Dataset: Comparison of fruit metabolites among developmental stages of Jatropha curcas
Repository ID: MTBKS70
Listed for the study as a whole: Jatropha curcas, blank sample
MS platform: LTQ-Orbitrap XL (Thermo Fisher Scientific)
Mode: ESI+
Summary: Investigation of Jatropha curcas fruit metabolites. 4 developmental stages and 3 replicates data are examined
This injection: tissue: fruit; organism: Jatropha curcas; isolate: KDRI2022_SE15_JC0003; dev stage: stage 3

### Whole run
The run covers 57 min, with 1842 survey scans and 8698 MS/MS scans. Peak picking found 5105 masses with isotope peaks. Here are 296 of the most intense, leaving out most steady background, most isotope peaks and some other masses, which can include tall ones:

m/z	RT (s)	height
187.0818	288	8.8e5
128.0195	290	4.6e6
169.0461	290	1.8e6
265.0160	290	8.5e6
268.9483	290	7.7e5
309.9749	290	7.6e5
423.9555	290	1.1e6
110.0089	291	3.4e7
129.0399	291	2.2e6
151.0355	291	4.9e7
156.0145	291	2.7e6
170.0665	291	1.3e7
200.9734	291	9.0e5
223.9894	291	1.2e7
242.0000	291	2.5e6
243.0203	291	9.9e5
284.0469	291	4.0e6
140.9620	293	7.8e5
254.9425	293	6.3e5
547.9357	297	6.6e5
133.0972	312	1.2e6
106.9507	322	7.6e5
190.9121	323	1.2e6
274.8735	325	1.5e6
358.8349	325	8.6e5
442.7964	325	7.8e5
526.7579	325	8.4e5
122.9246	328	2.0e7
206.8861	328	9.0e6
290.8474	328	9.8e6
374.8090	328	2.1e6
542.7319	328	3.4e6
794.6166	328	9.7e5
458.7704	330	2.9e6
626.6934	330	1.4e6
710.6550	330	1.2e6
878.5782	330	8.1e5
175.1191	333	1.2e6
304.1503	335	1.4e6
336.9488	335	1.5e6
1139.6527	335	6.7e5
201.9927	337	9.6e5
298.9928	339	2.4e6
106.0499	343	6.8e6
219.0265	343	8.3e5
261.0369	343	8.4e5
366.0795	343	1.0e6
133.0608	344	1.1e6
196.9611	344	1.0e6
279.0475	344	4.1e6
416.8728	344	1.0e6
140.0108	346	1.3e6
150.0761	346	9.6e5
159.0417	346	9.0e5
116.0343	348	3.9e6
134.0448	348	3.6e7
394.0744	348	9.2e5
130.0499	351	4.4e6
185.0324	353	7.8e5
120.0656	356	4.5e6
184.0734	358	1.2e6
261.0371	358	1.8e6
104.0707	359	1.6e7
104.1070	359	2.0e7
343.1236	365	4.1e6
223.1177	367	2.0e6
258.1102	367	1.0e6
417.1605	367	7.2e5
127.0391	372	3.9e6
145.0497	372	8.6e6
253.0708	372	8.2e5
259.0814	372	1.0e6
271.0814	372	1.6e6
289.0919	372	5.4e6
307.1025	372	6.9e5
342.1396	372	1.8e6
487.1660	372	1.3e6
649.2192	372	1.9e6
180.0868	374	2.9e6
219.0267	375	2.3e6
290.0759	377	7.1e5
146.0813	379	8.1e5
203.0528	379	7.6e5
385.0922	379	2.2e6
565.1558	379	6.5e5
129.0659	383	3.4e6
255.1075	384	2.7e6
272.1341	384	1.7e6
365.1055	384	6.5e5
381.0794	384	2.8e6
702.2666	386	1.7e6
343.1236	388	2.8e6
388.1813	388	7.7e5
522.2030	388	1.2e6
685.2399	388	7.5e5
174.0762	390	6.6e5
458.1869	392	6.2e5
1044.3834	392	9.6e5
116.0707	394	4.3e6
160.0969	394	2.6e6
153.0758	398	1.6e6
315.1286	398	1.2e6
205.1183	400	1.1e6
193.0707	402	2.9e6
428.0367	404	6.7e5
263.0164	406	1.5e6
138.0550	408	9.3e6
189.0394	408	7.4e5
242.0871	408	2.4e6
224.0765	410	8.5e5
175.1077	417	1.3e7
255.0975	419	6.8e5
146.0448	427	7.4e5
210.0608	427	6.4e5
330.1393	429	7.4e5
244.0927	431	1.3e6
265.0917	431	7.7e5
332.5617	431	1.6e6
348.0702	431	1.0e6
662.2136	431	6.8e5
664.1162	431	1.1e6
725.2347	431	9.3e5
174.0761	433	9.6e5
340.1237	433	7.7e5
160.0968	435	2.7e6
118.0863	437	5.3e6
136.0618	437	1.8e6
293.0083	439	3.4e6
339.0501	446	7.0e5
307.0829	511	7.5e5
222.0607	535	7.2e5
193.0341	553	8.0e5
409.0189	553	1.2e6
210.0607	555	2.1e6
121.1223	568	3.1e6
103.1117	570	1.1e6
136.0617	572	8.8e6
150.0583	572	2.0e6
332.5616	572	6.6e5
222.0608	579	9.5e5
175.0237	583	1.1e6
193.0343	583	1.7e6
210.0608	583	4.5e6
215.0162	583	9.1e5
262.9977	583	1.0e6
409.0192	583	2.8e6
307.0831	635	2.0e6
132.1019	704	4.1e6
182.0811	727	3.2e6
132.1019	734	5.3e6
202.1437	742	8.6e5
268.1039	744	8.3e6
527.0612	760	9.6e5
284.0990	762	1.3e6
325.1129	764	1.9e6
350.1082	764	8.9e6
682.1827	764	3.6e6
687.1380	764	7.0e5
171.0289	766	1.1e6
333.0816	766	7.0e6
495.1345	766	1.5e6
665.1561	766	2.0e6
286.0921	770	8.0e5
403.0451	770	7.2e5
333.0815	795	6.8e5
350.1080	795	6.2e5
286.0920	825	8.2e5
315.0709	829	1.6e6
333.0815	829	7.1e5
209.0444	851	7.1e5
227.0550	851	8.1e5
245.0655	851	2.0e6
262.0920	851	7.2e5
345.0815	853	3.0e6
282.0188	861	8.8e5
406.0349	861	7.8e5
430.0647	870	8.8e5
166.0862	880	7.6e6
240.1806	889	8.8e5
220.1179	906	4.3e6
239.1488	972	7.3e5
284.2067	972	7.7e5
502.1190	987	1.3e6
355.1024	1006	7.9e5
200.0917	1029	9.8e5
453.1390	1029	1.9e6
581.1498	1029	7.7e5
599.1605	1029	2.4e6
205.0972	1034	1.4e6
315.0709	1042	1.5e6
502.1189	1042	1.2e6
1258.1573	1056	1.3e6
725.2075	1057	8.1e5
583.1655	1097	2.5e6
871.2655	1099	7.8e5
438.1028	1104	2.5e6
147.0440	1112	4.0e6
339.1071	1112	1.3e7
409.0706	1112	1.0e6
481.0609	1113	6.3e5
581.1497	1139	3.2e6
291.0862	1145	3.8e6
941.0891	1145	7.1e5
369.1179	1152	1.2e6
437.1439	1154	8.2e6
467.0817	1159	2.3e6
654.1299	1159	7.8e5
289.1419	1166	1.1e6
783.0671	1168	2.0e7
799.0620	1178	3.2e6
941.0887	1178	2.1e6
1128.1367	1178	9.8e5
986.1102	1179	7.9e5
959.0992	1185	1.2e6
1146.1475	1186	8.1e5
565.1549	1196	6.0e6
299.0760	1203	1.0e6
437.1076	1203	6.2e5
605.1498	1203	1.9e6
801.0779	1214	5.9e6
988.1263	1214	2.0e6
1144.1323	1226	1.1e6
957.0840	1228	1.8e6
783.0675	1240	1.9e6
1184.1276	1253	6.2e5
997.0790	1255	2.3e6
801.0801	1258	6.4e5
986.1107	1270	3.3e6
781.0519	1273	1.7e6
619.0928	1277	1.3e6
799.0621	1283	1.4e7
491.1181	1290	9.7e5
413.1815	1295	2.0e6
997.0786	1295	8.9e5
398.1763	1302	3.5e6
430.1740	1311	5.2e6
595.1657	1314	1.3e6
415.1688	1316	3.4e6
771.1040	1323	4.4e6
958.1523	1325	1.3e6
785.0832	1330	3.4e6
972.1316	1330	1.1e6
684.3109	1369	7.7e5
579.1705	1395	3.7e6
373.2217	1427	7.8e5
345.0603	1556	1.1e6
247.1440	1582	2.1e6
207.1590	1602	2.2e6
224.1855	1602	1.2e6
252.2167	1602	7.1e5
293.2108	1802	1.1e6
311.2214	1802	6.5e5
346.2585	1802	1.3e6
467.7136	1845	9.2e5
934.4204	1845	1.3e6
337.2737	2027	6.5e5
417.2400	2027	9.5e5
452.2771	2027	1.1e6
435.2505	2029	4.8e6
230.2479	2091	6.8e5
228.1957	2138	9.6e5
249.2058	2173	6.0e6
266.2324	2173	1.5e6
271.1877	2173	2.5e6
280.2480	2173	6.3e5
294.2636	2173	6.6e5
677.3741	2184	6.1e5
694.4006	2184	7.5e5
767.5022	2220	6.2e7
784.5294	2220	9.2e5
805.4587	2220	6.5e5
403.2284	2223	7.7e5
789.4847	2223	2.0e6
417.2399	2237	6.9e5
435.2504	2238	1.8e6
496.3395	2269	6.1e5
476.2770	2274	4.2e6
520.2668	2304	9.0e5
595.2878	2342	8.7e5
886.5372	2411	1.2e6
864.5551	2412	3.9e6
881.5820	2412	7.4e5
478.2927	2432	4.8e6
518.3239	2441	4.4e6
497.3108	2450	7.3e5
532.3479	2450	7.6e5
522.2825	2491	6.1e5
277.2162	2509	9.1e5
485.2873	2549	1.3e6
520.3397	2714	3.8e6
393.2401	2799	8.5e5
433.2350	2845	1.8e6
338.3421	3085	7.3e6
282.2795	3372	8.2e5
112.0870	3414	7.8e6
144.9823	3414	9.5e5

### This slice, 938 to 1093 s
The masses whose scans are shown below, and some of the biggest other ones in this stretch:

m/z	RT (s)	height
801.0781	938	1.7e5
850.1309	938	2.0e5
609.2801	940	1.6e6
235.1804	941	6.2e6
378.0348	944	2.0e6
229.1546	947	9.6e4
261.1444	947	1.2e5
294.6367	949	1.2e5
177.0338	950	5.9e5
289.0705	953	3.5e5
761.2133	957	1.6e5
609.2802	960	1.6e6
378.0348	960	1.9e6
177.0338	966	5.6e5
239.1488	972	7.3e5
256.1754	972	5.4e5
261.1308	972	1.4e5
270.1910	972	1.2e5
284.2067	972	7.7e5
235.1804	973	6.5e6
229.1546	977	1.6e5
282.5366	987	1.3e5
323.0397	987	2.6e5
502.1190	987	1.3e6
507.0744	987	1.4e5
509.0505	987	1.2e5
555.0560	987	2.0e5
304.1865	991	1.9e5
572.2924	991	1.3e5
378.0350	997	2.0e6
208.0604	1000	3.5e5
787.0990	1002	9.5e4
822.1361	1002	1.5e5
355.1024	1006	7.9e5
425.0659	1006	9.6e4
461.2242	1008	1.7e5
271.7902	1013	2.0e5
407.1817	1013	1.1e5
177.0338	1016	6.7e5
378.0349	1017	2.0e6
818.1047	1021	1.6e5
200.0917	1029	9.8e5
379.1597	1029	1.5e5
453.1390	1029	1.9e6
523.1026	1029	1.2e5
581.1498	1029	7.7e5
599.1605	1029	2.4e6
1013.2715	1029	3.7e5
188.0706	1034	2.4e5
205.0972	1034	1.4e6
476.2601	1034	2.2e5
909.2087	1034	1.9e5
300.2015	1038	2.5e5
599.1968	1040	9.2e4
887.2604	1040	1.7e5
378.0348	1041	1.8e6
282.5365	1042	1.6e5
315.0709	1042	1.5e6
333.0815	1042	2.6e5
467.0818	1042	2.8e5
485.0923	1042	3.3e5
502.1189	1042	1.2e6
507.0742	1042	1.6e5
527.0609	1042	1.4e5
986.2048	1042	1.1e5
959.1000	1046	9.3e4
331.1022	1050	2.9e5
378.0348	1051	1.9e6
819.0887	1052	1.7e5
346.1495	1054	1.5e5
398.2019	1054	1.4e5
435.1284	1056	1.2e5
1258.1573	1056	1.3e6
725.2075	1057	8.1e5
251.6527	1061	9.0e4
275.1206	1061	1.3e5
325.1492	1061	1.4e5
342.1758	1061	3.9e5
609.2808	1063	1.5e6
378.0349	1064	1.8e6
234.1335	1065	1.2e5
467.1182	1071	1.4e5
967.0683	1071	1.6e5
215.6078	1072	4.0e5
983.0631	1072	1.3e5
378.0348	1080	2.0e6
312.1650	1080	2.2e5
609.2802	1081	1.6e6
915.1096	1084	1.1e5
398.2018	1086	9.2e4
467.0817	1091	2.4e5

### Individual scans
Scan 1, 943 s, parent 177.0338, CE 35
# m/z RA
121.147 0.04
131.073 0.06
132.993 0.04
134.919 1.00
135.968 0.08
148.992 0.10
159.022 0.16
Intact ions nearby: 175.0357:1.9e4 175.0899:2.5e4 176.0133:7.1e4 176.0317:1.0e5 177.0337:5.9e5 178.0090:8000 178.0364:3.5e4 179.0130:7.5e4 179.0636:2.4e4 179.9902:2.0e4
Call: Reads as inorganic or metal-containing ion. This scan alone may not settle the call.

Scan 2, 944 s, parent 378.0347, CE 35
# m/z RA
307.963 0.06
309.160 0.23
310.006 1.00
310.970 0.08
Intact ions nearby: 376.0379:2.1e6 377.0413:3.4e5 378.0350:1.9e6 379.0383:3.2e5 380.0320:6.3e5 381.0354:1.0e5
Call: Reads as inorganic or metal-containing ion. This scan alone may not settle the call.

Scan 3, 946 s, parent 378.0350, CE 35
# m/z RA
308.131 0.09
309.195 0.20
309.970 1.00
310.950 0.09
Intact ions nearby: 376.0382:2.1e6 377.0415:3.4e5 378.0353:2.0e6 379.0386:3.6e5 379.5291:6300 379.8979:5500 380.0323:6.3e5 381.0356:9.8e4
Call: Reads as inorganic or metal-containing ion. This scan alone may not settle the call.

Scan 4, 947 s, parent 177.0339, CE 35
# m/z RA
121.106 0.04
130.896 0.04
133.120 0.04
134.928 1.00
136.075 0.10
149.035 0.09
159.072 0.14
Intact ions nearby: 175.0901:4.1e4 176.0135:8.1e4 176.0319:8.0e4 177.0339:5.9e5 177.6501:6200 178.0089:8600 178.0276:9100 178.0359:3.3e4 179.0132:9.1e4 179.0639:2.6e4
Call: Reads as inorganic or metal-containing ion. This scan alone may not settle the call.

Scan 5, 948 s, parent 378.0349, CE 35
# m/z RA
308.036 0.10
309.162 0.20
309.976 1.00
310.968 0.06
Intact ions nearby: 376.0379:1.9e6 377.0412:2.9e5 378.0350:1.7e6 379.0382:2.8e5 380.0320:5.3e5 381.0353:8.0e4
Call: Reads as inorganic or metal-containing ion. This scan alone may not settle the call.

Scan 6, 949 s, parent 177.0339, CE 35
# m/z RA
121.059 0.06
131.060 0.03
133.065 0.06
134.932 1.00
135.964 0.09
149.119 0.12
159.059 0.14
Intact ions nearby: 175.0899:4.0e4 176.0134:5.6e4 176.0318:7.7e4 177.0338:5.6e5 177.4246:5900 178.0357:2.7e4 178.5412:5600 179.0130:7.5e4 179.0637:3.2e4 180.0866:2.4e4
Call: Reads as inorganic or metal-containing ion.

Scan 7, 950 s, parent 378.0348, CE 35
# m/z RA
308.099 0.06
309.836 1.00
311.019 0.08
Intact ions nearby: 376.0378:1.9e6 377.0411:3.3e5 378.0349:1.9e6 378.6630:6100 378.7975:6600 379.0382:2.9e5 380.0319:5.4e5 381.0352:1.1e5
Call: Reads as inorganic or metal-containing ion. This scan alone may not settle the call.

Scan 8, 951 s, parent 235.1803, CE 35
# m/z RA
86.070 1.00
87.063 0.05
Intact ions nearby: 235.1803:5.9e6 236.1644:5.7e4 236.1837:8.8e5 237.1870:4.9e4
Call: Best ion formula, uncertain: C14H23N2O+. Some main peaks are unassigned, so the spectrum may be mixed.

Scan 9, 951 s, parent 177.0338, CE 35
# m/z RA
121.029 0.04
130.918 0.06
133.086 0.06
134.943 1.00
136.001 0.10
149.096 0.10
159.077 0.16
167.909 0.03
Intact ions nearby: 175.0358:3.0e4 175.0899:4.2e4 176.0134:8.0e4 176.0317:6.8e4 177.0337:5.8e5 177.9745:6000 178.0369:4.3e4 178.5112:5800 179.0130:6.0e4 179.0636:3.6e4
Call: Reads as inorganic or metal-containing ion. This scan alone may not settle the call.

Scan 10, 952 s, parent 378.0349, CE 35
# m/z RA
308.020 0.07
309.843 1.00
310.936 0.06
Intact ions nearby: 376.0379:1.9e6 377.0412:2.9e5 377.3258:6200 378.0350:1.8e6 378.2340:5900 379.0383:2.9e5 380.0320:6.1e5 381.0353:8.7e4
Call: Reads as inorganic or metal-containing ion. This scan alone may not settle the call.

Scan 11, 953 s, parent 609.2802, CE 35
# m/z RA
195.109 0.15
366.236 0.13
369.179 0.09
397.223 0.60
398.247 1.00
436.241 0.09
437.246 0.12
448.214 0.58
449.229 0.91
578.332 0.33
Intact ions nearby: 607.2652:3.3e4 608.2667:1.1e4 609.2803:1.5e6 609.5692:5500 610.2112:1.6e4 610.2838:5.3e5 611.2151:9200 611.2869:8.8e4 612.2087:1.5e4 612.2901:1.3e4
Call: Tentatively Reserpine, COC(=O)C1C2CC3c4[nH]c5cc(OC)ccc5c4CCN3CC2CC(OC(=O)c2cc(OC)c(OC)c(OC)c2)C1OC (C33H40N2O9, [M+H]+). This scan alone may not settle the call.
Annotated peaks:
- m/z 448.214 C27H30NO5+
- m/z 398.247 C28H32NO+
- m/z 397.223 C21H33O7+
- m/z 369.179 C21H25N2O4+
Ranked candidates for C33H40N2O9 [M+H]+:
- Reserpine, COC(=O)C1C2CC3c4[nH]c5cc(OC)ccc5c4CCN3CC2CC(OC(=O)c2cc(OC)c(OC)c(OC)c2)C1OC, p=0.52
- Methoserpidine, COC(=O)C1C2CC3c4[nH]c5ccc(OC)cc5c4CCN3CC2CC(OC(=O)c2cc(OC)c(OC)c(OC)c2)C1OC, p=0.19
- COC(=O)C1C2CC3C4N=c5cc(OC)ccc5=C4CCN3CC2CC(OC(=O)c2cc(OC)c(OC)c(OC)c2)C1OC, p=0.04
- none of these, p=0.25

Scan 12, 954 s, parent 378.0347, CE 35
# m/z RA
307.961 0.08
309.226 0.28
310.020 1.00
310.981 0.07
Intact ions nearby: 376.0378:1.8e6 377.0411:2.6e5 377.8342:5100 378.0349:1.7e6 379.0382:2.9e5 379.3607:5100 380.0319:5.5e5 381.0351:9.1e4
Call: Reads as inorganic or metal-containing ion. This scan alone may not settle the call.

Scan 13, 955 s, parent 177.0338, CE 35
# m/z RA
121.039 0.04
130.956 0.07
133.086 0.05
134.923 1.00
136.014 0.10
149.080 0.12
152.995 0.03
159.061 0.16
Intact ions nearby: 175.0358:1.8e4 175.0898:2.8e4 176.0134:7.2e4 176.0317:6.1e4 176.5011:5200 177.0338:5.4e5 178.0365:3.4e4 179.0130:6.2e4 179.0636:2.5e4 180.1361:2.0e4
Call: Reads as inorganic or metal-containing ion. This scan alone may not settle the call.

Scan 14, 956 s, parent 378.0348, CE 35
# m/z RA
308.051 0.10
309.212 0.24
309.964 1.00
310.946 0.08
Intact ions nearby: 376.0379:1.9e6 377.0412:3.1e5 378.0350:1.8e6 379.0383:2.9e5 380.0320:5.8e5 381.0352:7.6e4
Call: Reads as inorganic or metal-containing ion. This scan alone may not settle the call.

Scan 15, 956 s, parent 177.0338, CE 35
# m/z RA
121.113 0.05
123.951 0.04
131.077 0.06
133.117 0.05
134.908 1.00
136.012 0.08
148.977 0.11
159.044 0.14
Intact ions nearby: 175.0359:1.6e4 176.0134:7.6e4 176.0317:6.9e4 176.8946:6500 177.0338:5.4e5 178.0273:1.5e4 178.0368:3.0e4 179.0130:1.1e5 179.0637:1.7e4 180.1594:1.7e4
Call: Reads as inorganic or metal-containing ion. This scan alone may not settle the call.

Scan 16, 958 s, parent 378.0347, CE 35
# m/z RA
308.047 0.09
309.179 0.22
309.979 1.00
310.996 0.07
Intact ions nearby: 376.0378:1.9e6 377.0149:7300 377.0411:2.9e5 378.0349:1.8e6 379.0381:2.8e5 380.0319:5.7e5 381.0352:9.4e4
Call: Reads as inorganic or metal-containing ion. This scan alone may not settle the call.

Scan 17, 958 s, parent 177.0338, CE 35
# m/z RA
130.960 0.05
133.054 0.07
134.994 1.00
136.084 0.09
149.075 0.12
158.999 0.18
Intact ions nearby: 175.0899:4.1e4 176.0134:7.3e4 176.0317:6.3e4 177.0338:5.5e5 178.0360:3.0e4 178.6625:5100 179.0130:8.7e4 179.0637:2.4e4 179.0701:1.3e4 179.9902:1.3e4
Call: Reads as inorganic or metal-containing ion. This scan alone may not settle the call.

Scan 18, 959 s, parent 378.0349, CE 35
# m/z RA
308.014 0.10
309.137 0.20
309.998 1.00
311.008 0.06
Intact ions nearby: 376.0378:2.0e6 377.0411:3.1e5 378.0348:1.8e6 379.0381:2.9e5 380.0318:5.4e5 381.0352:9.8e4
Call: Reads as inorganic or metal-containing ion. This scan alone may not settle the call.

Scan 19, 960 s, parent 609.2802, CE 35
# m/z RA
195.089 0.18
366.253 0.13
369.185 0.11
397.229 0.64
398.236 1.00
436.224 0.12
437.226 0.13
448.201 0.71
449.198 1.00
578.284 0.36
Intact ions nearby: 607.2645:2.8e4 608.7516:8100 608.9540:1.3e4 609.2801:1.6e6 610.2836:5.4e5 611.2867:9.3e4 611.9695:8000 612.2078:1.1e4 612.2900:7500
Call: Tentatively Reserpine, COC(=O)C1C2CC3c4[nH]c5cc(OC)ccc5c4CCN3CC2CC(OC(=O)c2cc(OC)c(OC)c(OC)c2)C1OC (C33H40N2O9, [M+H]+). This scan alone may not settle the call.
Annotated peaks:
- m/z 449.198 C27H29O6+
- m/z 437.226 C22H33N2O7+
Ranked candidates for C33H40N2O9 [M+H]+:
- Reserpine, COC(=O)C1C2CC3c4[nH]c5cc(OC)ccc5c4CCN3CC2CC(OC(=O)c2cc(OC)c(OC)c(OC)c2)C1OC, p=0.52
- Methoserpidine, COC(=O)C1C2CC3c4[nH]c5ccc(OC)cc5c4CCN3CC2CC(OC(=O)c2cc(OC)c(OC)c(OC)c2)C1OC, p=0.19
- COC(=O)C1C2CC3C4N=c5cc(OC)ccc5=C4CCN3CC2CC(OC(=O)c2cc(OC)c(OC)c(OC)c2)C1OC, p=0.04
- none of these, p=0.25

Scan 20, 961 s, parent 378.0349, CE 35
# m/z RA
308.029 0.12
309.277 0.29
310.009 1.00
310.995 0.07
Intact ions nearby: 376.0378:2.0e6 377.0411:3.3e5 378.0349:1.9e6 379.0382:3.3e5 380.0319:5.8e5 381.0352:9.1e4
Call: Reads as inorganic or metal-containing ion. This scan alone may not settle the call.

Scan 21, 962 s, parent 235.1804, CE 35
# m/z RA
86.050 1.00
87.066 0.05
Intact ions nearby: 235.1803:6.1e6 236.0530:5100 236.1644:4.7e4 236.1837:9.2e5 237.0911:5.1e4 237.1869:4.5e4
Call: Best ion formula, uncertain: C14H23N2O+. Some main peaks are unassigned, so the spectrum may be mixed.

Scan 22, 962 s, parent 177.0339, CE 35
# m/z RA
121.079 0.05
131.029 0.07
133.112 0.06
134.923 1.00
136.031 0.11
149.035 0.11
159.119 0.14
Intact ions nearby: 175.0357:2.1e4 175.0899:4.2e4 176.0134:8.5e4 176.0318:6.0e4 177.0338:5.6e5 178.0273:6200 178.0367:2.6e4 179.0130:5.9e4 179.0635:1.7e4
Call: Reads as inorganic or metal-containing ion. This scan alone may not settle the call.

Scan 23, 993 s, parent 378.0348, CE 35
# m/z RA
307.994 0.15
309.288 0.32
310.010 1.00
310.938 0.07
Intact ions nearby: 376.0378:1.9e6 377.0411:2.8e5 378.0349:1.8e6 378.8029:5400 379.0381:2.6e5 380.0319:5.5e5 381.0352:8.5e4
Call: Reads as inorganic or metal-containing ion. This scan alone may not settle the call.

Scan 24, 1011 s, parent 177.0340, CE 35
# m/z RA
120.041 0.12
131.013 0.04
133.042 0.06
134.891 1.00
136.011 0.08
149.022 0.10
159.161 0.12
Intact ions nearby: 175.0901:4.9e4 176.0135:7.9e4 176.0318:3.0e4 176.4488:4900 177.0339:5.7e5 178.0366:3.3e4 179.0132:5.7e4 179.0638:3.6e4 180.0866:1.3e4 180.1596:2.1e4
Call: Reads as inorganic or metal-containing ion. This scan alone may not settle the call.

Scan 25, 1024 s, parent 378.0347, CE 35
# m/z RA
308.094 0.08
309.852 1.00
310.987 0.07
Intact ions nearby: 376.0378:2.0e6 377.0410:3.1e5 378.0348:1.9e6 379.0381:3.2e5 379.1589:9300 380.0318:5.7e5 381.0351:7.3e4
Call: Reads as inorganic or metal-containing ion. This scan alone may not settle the call.

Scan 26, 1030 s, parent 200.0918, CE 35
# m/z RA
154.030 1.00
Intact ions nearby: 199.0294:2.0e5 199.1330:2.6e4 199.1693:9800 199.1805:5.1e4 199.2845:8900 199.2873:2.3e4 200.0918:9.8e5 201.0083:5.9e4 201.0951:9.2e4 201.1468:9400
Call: Best ion formula, uncertain: C9H14NO4+. This scan alone may not settle the call. Some main peaks are unassigned, so the spectrum may be mixed.

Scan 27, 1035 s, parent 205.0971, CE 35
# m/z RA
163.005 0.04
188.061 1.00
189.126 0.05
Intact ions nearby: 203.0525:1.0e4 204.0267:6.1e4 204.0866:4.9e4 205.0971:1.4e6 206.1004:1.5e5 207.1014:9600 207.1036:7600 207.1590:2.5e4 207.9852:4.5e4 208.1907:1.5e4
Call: Best ion formula, uncertain: C11H13N2O2+. This scan alone may not settle the call. Some main peaks are unassigned, so the spectrum may be mixed.

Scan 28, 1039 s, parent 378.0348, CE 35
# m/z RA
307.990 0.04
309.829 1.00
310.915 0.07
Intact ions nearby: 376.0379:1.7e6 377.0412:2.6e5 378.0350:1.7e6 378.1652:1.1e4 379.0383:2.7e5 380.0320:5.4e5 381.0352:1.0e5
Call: Reads as inorganic or metal-containing ion. This scan alone may not settle the call.

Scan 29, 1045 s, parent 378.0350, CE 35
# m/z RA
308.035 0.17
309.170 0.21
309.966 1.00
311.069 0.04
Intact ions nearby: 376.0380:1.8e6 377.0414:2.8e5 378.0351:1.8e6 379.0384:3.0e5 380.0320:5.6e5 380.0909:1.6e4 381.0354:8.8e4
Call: Reads as inorganic or metal-containing ion. This scan alone may not settle the call.

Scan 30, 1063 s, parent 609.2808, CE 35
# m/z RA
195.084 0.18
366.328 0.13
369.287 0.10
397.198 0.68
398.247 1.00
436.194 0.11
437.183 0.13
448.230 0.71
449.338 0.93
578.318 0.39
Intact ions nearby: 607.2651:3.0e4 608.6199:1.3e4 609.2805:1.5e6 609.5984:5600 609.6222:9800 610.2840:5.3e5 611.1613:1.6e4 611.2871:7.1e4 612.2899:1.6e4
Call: Tentatively Reserpine, COC(=O)C1C2CC3c4[nH]c5cc(OC)ccc5c4CCN3CC2CC(OC(=O)c2cc(OC)c(OC)c(OC)c2)C1OC (C33H40N2O9, [M+H]+). This scan alone may not settle the call.
Annotated peaks:
- m/z 436.194 C22H30NO8+
- m/z 398.247 C28H32NO+
Ranked candidates for C33H40N2O9 [M+H]+:
- Reserpine, COC(=O)C1C2CC3c4[nH]c5cc(OC)ccc5c4CCN3CC2CC(OC(=O)c2cc(OC)c(OC)c(OC)c2)C1OC, p=0.52
- Methoserpidine, COC(=O)C1C2CC3c4[nH]c5ccc(OC)cc5c4CCN3CC2CC(OC(=O)c2cc(OC)c(OC)c(OC)c2)C1OC, p=0.05
- none of these, p=0.43

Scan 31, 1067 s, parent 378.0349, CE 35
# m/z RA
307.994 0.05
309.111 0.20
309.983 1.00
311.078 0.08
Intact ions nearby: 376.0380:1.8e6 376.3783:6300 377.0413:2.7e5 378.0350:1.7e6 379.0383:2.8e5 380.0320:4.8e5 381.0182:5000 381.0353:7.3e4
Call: Reads as inorganic or metal-containing ion. This scan alone may not settle the call.

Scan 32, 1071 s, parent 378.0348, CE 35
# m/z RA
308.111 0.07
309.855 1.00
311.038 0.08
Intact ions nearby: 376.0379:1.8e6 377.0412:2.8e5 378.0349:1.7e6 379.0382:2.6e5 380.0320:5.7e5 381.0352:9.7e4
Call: Reads as inorganic or metal-containing ion. This scan alone may not settle the call.

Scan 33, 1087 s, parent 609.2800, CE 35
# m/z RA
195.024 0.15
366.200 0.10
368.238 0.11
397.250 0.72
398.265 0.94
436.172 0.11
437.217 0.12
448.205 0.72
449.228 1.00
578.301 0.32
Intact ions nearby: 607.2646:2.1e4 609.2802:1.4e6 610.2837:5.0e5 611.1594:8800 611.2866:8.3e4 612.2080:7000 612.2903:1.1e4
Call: [M+H]+ of C33H40N2O9; probably Reserpine, COC(=O)C1C2CC3c4[nH]c5cc(OC)ccc5c4CCN3CC2CC(OC(=O)c2cc(OC)c(OC)c(OC)c2)C1OC or a near isomer. This scan alone may not settle the call.
Annotated peaks:
- m/z 437.217 C23H33O8+
- m/z 368.238 C27H30N+
Ranked candidates for C33H40N2O9 [M+H]+:
- Reserpine, COC(=O)C1C2CC3c4[nH]c5cc(OC)ccc5c4CCN3CC2CC(OC(=O)c2cc(OC)c(OC)c(OC)c2)C1OC, p=0.26
- Methoserpidine, COC(=O)C1C2CC3c4[nH]c5ccc(OC)cc5c4CCN3CC2CC(OC(=O)c2cc(OC)c(OC)c(OC)c2)C1OC, p=0.12
- COC(=O)C1=C(OC)C(OC(=O)c2cc(OC)c(OC)c(OC)c2)CC2CN3CCC4c5ccc(OC)cc5NC4C3CC12, p=0.03
- none of these, p=0.59

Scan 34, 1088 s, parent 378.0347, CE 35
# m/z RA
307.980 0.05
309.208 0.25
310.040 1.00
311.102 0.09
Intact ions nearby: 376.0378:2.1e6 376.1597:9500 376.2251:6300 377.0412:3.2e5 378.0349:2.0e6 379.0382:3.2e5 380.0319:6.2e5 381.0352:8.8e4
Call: Reads as inorganic or metal-containing ion. This scan alone may not settle the call.

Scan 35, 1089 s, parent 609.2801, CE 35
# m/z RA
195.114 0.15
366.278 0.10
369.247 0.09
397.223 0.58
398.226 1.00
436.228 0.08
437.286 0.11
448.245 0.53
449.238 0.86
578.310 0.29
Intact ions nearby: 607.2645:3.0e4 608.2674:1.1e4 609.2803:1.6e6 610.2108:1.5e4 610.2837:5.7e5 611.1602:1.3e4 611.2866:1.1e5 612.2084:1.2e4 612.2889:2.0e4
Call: Best ion formula, uncertain: C33H41N2O9+. This scan alone may not settle the call.
Annotated peaks:
- m/z 437.286 C32H37O+
- m/z 436.228 C30H30NO2+
- m/z 397.223 C21H33O7+
- m/z 366.278 C25H36NO+
- m/z 195.114 C10H15N2O2+

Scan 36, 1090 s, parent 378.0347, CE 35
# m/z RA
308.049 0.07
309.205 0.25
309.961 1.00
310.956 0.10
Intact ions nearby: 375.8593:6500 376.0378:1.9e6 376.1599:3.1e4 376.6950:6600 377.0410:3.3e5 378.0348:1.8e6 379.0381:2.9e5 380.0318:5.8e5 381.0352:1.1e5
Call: Reads as inorganic or metal-containing ion. This scan alone may not settle the call.

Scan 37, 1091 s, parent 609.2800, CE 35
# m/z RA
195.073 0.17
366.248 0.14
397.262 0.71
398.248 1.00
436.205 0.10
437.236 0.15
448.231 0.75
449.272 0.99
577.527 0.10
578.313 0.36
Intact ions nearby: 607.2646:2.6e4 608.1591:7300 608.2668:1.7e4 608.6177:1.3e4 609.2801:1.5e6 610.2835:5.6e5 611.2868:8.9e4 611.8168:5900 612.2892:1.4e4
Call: [M+H]+ of C33H40N2O9; probably Reserpine, COC(=O)C1C2CC3c4[nH]c5cc(OC)ccc5c4CCN3CC2CC(OC(=O)c2cc(OC)c(OC)c(OC)c2)C1OC or a near isomer. This scan alone may not settle the call.
Annotated peaks:
- m/z 398.248 C28H32NO+
Ranked candidates for C33H40N2O9 [M+H]+:
- Reserpine, COC(=O)C1C2CC3c4[nH]c5cc(OC)ccc5c4CCN3CC2CC(OC(=O)c2cc(OC)c(OC)c(OC)c2)C1OC, p=0.26
- Methoserpidine, COC(=O)C1C2CC3c4[nH]c5ccc(OC)cc5c4CCN3CC2CC(OC(=O)c2cc(OC)c(OC)c(OC)c2)C1OC, p=0.12
- COC(=O)C1=C(OC)C(OC(=O)c2cc(OC)c(OC)c(OC)c2)CC2CN3CCC4c5ccc(OC)cc5NC4C3CC12, p=0.03
- none of these, p=0.59

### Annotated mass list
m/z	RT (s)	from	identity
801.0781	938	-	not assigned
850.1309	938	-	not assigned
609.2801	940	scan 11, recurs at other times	tentatively Reserpine, C33H40N2O9 [M+H]+, often an added standard (perhaps background, or a peak's tail)
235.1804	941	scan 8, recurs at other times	tentatively C14H23N2O+ (the spectrum may be mixed) (perhaps background, or a peak's tail)
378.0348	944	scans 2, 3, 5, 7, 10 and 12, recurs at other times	probably an inorganic or metal-containing ion (perhaps background, or a peak's tail)
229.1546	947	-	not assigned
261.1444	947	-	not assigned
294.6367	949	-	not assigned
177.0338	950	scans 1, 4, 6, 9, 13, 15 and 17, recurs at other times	probably an inorganic or metal-containing ion (perhaps background, or a peak's tail)
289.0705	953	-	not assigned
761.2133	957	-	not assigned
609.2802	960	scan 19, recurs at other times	tentatively Reserpine, C33H40N2O9 [M+H]+, often an added standard (perhaps background, or a peak's tail)
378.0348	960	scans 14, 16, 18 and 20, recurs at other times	probably an inorganic or metal-containing ion (perhaps background, or a peak's tail)
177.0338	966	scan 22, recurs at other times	probably an inorganic or metal-containing ion (perhaps background, or a peak's tail)
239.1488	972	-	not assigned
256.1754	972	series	probably a PEG-type polymer or detergent, one of a series 44.026 Da apart in neutral mass
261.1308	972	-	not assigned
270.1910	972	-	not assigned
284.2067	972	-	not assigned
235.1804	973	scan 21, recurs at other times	tentatively C14H23N2O+ (the spectrum may be mixed) (perhaps background, or a peak's tail)
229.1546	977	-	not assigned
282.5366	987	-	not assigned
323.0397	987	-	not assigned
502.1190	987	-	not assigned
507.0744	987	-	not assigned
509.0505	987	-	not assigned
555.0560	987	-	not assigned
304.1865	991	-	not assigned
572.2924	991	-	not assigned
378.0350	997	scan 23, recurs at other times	probably an inorganic or metal-containing ion (perhaps background, or a peak's tail)
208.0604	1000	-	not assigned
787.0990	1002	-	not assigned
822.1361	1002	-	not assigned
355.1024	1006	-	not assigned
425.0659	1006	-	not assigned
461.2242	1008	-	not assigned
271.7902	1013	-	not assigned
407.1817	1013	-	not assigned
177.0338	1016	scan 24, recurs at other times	probably an inorganic or metal-containing ion (perhaps background, or a peak's tail)
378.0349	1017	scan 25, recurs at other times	probably an inorganic or metal-containing ion (perhaps background, or a peak's tail)
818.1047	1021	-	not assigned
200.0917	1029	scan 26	tentatively C9H14NO4+ (the spectrum may be mixed)
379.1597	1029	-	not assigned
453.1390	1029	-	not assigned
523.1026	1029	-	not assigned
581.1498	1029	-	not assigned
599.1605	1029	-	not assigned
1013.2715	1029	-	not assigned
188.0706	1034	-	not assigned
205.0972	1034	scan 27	tentatively C11H13N2O2+ (the spectrum may be mixed)
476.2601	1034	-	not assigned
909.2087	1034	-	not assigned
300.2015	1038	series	probably a PEG-type polymer or detergent, one of a series 44.026 Da apart in neutral mass
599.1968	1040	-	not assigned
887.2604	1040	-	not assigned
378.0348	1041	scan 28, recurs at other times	probably an inorganic or metal-containing ion (perhaps background, or a peak's tail)
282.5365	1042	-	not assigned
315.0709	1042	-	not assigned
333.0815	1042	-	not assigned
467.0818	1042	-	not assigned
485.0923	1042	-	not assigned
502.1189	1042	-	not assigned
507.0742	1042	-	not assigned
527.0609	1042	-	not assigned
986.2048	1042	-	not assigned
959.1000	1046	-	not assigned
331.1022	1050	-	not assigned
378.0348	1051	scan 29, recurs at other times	probably an inorganic or metal-containing ion (perhaps background, or a peak's tail)
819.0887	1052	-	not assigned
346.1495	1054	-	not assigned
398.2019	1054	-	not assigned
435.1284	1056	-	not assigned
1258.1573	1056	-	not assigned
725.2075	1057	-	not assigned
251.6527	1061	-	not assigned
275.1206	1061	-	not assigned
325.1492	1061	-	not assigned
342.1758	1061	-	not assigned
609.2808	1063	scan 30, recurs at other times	tentatively Reserpine, C33H40N2O9 [M+H]+, often an added standard (perhaps background, or a peak's tail)
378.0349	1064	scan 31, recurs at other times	probably an inorganic or metal-containing ion (perhaps background, or a peak's tail)
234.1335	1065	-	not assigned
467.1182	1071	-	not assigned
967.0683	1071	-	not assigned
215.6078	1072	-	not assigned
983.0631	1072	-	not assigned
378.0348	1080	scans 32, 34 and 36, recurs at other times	probably an inorganic or metal-containing ion (perhaps background, or a peak's tail)
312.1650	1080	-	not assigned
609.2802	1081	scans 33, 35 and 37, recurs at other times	likely Reserpine or an isomer, C33H40N2O9 [M+H]+, often an added standard (perhaps background, or a peak's tail)
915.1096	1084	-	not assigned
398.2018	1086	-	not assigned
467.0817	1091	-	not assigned